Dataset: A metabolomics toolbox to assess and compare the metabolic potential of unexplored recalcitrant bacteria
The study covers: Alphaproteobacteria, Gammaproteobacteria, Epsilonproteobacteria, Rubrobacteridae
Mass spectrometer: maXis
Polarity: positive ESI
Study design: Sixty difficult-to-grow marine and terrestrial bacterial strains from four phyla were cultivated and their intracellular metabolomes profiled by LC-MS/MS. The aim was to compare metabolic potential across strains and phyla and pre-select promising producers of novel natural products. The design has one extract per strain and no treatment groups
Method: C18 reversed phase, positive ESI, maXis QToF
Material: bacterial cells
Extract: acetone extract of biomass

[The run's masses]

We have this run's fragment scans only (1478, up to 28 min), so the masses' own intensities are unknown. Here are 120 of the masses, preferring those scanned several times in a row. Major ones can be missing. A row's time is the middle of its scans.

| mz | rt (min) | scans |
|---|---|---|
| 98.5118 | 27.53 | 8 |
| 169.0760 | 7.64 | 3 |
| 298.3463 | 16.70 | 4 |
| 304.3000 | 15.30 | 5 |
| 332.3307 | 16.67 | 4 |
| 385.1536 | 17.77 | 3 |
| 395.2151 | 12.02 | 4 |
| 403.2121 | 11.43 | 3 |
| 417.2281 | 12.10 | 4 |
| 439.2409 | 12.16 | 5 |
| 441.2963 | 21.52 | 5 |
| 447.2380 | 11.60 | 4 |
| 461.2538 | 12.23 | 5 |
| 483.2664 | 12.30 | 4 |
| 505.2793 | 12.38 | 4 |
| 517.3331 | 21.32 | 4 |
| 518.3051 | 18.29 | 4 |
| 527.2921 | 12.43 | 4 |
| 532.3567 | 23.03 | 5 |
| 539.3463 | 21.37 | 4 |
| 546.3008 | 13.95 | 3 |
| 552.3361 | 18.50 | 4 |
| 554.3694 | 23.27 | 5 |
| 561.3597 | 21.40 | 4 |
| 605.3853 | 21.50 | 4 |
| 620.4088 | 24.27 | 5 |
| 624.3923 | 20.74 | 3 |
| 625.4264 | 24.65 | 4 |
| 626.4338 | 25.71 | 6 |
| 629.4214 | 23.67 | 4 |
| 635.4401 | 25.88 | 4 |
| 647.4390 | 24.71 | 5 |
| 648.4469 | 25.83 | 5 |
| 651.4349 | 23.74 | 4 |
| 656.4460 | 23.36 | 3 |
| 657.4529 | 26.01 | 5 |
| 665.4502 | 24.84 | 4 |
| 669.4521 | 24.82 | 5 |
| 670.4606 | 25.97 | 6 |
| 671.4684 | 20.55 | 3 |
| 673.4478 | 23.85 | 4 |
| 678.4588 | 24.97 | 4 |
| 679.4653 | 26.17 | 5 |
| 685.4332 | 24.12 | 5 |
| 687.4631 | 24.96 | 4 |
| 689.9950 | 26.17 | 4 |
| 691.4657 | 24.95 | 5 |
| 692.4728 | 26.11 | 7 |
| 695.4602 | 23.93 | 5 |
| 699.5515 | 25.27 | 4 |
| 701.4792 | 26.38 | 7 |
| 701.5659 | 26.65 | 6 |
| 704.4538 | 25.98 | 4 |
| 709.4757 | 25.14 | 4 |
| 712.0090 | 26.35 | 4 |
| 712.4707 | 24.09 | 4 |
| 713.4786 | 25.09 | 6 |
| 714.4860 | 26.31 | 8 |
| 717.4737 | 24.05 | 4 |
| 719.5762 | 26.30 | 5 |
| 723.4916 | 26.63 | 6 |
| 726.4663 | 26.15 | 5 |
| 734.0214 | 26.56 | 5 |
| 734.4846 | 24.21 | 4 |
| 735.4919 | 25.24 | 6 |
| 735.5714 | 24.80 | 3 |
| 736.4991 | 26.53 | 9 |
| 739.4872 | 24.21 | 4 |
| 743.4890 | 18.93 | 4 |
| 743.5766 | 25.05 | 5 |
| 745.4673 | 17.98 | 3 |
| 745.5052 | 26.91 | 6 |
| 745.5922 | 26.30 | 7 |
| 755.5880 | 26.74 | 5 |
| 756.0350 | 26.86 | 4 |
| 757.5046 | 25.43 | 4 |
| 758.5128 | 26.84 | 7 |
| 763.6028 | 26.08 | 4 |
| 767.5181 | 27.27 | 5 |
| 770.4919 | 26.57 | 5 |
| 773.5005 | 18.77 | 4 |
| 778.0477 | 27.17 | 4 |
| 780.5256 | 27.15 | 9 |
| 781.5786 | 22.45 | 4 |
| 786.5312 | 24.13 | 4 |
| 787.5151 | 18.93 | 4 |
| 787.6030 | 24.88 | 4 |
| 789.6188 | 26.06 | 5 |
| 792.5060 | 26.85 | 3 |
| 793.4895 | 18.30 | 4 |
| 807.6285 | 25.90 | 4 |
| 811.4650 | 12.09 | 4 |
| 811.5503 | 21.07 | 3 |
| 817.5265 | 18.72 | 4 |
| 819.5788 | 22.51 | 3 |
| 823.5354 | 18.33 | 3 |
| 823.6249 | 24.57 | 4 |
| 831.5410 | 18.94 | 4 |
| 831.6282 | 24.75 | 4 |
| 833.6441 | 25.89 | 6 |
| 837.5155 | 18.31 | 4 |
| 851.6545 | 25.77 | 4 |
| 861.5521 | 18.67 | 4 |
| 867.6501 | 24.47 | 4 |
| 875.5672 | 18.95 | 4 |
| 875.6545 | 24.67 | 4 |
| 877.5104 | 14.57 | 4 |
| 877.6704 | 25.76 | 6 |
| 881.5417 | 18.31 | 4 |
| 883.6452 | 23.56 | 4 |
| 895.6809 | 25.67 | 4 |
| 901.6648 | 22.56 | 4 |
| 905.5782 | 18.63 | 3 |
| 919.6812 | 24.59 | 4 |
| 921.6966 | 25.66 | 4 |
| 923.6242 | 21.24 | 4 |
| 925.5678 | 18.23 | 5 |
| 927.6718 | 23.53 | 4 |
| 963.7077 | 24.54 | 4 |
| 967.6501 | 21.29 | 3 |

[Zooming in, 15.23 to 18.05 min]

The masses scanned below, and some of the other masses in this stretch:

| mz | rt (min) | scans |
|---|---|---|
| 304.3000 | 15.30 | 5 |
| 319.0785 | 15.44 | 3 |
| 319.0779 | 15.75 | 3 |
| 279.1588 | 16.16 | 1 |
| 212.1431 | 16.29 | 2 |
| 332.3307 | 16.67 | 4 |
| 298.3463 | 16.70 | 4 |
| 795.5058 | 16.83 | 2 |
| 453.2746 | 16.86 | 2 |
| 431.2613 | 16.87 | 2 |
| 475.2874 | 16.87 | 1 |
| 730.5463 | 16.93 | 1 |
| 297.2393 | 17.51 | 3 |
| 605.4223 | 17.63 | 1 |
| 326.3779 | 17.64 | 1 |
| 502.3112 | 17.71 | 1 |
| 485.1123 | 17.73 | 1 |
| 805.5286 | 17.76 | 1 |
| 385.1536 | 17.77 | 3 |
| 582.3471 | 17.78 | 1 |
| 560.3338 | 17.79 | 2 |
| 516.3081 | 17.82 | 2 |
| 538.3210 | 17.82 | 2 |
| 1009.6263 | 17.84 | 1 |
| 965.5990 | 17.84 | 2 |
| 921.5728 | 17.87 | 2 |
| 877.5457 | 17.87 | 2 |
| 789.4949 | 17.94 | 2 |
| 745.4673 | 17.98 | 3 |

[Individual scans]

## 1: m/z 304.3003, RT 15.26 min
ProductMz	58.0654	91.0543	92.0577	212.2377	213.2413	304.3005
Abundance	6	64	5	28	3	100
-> [M]+ of C21H38N: Benzododecinium, CCCCCCCCCCCC[N+](C)(C)Cc1ccccc1, or an isomer much like it. Confidence 0.96.
Peaks:
- 58.0654 C3H8N+
- 91.0543 C7H7+
- 212.2377 C14H30N+ loss of C7H8
- 304.3005 C21H38N+ (precursor)

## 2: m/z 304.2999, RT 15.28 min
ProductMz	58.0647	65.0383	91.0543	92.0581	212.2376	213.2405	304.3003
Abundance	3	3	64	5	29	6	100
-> [M]+ of C21H38N: Benzododecinium, CCCCCCCCCCCC[N+](C)(C)Cc1ccccc1, or an isomer much like it. Confidence 0.95. Class: Benzene and substituted derivatives.
Peaks:
- 58.0647 C3H8N+
- 65.0383 C5H5+
- 91.0543 C7H7+
- 212.2376 C14H30N+ loss of C7H8
- 304.3003 C21H38N+ (precursor)

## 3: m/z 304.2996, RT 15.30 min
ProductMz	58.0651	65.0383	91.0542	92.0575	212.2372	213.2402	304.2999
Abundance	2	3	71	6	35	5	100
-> [M]+ of C21H38N: Benzododecinium, CCCCCCCCCCCC[N+](C)(C)Cc1ccccc1, or an isomer much like it. Confidence 0.95. Class: Benzene and substituted derivatives.
Peaks:
- 65.0383 C5H5+
- 91.0542 C7H7+
- 212.2372 C14H30N+ loss of C7H8
- 304.2999 C21H38N+ (precursor)

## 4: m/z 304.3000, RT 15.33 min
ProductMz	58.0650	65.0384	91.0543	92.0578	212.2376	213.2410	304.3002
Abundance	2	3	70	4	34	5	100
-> [M]+ of C21H38N: Benzododecinium, CCCCCCCCCCCC[N+](C)(C)Cc1ccccc1, or an isomer much like it. Confidence 0.95. Class: Benzene and substituted derivatives.
Peaks:
- 65.0384 C5H5+
- 91.0543 C7H7+
- 212.2376 C14H30N+ loss of C7H8
- 304.3002 C21H38N+ (precursor)

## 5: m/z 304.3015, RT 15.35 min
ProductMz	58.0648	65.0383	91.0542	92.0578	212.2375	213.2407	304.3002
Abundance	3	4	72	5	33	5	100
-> [M]+ of C21H38N: Benzododecinium, CCCCCCCCCCCC[N+](C)(C)Cc1ccccc1, or an isomer much like it. Confidence 0.95. Class: Benzene and substituted derivatives.
Peaks:
- 58.0648 C3H8N+
- 65.0383 C5H5+
- 91.0542 C7H7+
- 212.2375 C14H30N+ loss of C7H8
- 304.3002 C21H38N+ (precursor)

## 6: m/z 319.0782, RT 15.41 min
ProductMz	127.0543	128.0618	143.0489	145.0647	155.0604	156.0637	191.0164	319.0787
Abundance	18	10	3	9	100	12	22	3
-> Ion formula probably C20H15O2S+. Much of the strong signal is not assigned to this ion.

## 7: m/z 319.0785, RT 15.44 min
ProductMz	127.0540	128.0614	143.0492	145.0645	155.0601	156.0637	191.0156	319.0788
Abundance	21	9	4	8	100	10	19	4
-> Ion formula probably C20H15O2S+. Much of the strong signal is not assigned to this ion.

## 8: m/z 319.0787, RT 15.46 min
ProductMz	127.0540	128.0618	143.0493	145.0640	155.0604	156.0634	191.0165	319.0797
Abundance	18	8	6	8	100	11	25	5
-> Ion formula probably C20H15O2S+. Much of the strong signal is not assigned to this ion.

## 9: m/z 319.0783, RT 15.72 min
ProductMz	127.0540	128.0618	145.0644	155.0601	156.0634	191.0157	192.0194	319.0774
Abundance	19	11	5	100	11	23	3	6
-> Ion formula probably C20H15O2S+. Much of the strong signal is not assigned to this ion.

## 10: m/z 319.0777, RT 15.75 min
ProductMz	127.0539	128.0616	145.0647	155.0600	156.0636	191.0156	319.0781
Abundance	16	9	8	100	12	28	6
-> Ion formula probably C20H15O2S+. Much of the strong signal is not assigned to this ion.

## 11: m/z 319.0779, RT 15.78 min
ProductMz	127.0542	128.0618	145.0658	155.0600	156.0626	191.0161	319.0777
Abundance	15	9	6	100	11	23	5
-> Ion formula probably C20H15O2S+. Much of the strong signal is not assigned to this ion.

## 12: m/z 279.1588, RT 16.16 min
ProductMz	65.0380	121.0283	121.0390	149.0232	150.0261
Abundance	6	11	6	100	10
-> Likely formula C16H22O4 ([M+H]+, ion C16H23O4+). Confidence 0.85.
Peaks:
- 65.0380 C5H5+
- 121.0283 C7H5O2+
- 149.0232 C8H5O3+

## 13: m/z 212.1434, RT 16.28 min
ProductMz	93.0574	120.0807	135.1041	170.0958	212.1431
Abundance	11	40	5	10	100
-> Tentatively N-phenyl-4-propan-2-ylaniline, CC(C)c1ccc(Nc2ccccc2)cc1 (C15H17N, [M+H]+). Confidence 0.67. Class: Benzene and substituted derivatives.
Chance of each structure for C15H17N [M+H]+:
- N-phenyl-4-propan-2-ylaniline, CC(C)c1ccc(Nc2ccccc2)cc1 0.67
- something else 0.33
Peaks:
- 93.0574 C6H7N+•
- 120.0807 C8H10N+ loss of C7H8
- 135.1041 C9H13N+•
- 170.0958 C12H12N+ loss of C3H6
- 212.1431 C15H18N+ (precursor)

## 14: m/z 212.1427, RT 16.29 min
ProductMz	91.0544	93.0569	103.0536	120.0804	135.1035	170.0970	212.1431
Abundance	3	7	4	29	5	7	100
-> Tentatively N-phenyl-4-propan-2-ylaniline, CC(C)c1ccc(Nc2ccccc2)cc1 (C15H17N, [M+H]+). Confidence 0.65. Class: Benzene and substituted derivatives.
Chance of each structure for C15H17N [M+H]+:
- N-phenyl-4-propan-2-ylaniline, CC(C)c1ccc(Nc2ccccc2)cc1 0.65
- something else 0.35
Peaks:
- 91.0544 C7H7+
- 93.0569 C6H7N+•
- 103.0536 C8H7+
- 120.0804 C8H10N+ loss of C7H8
- 135.1035 C9H13N+•
- 170.0970 C12H12N+ loss of C3H6
- 212.1431 C15H18N+ (precursor)

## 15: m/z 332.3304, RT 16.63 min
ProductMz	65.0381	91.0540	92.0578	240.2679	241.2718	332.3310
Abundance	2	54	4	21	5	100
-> [M]+ of C23H42N: Benzyl-dimethyl-tetradecylammonium, CCCCCCCCCCCCCC[N+](C)(C)Cc1ccccc1, or an isomer much like it. Confidence 0.95. Class: Benzene and substituted derivatives.
Peaks:
- 65.0381 C5H5+
- 91.0540 C7H7+
- 240.2679 C16H34N+ loss of C7H8
- 332.3310 C23H42N+ (precursor)

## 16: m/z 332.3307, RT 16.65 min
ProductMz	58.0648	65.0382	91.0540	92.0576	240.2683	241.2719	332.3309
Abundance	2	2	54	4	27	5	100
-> [M]+ of C23H42N: Benzyl-dimethyl-tetradecylammonium, CCCCCCCCCCCCCC[N+](C)(C)Cc1ccccc1, or an isomer much like it. Confidence 0.96. Class: Benzene and substituted derivatives.
Peaks:
- 58.0648 C3H8N+
- 65.0382 C5H5+
- 91.0540 C7H7+
- 240.2683 C16H34N+ loss of C7H8
- 332.3309 C23H42N+ (precursor)

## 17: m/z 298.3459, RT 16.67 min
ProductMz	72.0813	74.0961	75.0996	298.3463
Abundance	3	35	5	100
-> The ion is C20H44N+. Confidence 1.00. Class: Organonitrogen compounds.
Peaks:
- 72.0813 C4H10N+
- 74.0961 C4H12N+
- 298.3463 C20H44N+ (precursor)

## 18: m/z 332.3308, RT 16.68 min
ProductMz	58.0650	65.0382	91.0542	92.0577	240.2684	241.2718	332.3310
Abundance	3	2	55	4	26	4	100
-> [M]+ of C23H42N: Benzyl-dimethyl-tetradecylammonium, CCCCCCCCCCCCCC[N+](C)(C)Cc1ccccc1, or an isomer much like it. Confidence 0.96. Class: Benzene and substituted derivatives.
Peaks:
- 58.0650 C3H8N+
- 91.0542 C7H7+
- 240.2684 C16H34N+ loss of C7H8
- 332.3310 C23H42N+ (precursor)

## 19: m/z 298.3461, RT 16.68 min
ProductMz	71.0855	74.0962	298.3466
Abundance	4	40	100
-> The ion is C20H44N+. Confidence 1.00. Class: Organonitrogen compounds.
Peaks:
- 71.0855 C5H11+
- 74.0962 C4H12N+
- 298.3466 C20H44N+ (precursor)

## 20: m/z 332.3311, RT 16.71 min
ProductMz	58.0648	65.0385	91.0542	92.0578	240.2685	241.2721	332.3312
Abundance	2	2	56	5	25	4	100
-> [M]+ of C23H42N: Benzyl-dimethyl-tetradecylammonium, CCCCCCCCCCCCCC[N+](C)(C)Cc1ccccc1, or an isomer much like it. Confidence 0.96. Class: Benzene and substituted derivatives.
Peaks:
- 58.0648 C3H8N+
- 91.0542 C7H7+
- 240.2685 C16H34N+ loss of C7H8
- 332.3312 C23H42N+ (precursor)

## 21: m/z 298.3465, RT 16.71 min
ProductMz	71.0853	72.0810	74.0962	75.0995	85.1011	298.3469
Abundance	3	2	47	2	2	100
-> The ion is C20H44N+. Confidence 1.00. Class: Organonitrogen compounds.
Peaks:
- 71.0853 C5H11+
- 74.0962 C4H12N+
- 85.1011 C6H13+
- 298.3469 C20H44N+ (precursor)

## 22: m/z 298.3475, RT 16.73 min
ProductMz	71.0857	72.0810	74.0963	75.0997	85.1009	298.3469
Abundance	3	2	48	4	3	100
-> The ion is C20H44N+. Confidence 1.00. Class: Organonitrogen compounds.
Peaks:
- 71.0857 C5H11+
- 74.0963 C4H12N+
- 85.1009 C6H13+
- 298.3469 C20H44N+ (precursor)

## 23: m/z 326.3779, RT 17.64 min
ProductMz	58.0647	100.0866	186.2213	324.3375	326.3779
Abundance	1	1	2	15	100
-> Ion formula probably C22H48N+.

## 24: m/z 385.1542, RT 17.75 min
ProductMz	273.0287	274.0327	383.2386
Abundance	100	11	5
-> Likely 2-Ethylhexyl diphenyl phosphate, CCCCC(CC)COP(=O)(Oc1ccccc1)Oc1ccccc1 (C20H27O4P, [M+Na]+). Confidence 0.71. Class: Organic phosphoric acids and derivatives.
Chance of each structure for C20H27O4P [M+Na]+:
- 2-Ethylhexyl diphenyl phosphate, CCCCC(CC)COP(=O)(Oc1ccccc1)Oc1ccccc1 0.71
- octyl diphenyl phosphate, CCCCCCCCOP(=O)(Oc1ccccc1)Oc1ccccc1 0.03
- something else 0.26
Peaks:
- 273.0287 C12H11NaO4P+

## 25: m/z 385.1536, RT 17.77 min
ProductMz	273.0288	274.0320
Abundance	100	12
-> Likely 2-Ethylhexyl diphenyl phosphate, CCCCC(CC)COP(=O)(Oc1ccccc1)Oc1ccccc1 (C20H27O4P, [M+Na]+). Confidence 0.80.
Chance of each structure for C20H27O4P [M+Na]+:
- 2-Ethylhexyl diphenyl phosphate, CCCCC(CC)COP(=O)(Oc1ccccc1)Oc1ccccc1 0.80
- something else 0.20
Peaks:
- 273.0288 C12H11NaO4P+

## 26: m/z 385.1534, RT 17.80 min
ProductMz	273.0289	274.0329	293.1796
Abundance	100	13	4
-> Likely 2-Ethylhexyl diphenyl phosphate, CCCCC(CC)COP(=O)(Oc1ccccc1)Oc1ccccc1 (C20H27O4P, [M+Na]+). Confidence 0.80.
Chance of each structure for C20H27O4P [M+Na]+:
- 2-Ethylhexyl diphenyl phosphate, CCCCC(CC)COP(=O)(Oc1ccccc1)Oc1ccccc1 0.80
- something else 0.20
Peaks:
- 273.0289 C12H11NaO4P+

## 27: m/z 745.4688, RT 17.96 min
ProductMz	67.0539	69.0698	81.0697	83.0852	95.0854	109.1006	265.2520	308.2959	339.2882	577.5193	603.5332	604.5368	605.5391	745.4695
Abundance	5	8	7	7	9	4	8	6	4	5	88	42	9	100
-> Small ions: 95.0854 C7H11+, 83.0852 C6H11+, 81.0697 C6H9+, 69.0698 C5H9+, 67.0539 C5H7+.

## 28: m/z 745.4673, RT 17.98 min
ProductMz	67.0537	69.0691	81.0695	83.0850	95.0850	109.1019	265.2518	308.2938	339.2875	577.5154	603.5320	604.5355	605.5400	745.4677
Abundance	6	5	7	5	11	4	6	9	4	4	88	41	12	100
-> Small ions: 95.0850 C7H11+, 83.0850 C6H11+, 81.0695 C6H9+, 69.0691 C5H9+, 67.0537 C5H7+.

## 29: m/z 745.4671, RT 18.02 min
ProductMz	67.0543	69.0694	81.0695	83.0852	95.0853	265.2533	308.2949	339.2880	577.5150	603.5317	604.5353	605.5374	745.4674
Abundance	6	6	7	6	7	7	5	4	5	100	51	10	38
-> Small ions: 95.0853 C7H11+, 83.0852 C6H11+, 81.0695 C6H9+, 69.0694 C5H9+, 67.0543 C5H7+.

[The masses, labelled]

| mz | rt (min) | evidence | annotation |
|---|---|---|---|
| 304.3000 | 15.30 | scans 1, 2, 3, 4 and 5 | Benzododecinium or an isomer, C21H38N [M]+, usually a lab contaminant |
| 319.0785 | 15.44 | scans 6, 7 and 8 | tentatively C20H15O2S+ (the spectrum may be mixed) |
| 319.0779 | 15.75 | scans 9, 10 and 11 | tentatively C20H15O2S+ (the spectrum may be mixed) |
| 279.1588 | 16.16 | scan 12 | probably C16H22O4 [M+H]+ |
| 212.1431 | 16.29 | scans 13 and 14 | tentatively N-phenyl-4-propan-2-ylaniline, C15H17N [M+H]+, usually a lab contaminant |
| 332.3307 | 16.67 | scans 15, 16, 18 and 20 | Benzyl-dimethyl-tetradecylammonium or an isomer, C23H42N [M]+, usually a lab contaminant |
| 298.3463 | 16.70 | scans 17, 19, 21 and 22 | C20H44N+ |
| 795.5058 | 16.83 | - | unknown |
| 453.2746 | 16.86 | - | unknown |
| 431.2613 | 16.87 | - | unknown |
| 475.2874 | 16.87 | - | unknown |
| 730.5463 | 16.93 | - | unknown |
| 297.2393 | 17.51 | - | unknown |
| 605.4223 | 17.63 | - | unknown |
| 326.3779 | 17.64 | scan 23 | tentatively C22H48N+ |
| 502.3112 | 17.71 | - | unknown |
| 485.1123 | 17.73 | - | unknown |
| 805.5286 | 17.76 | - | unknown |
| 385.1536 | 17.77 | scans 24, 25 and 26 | likely 2-Ethylhexyl diphenyl phosphate, C20H27O4P [M+Na]+, usually a lab contaminant |
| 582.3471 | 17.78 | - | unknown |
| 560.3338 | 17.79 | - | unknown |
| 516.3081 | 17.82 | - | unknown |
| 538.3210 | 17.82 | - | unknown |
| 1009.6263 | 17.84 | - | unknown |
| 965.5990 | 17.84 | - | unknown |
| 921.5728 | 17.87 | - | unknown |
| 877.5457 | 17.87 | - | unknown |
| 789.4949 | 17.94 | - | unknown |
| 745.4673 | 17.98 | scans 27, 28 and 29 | unknown |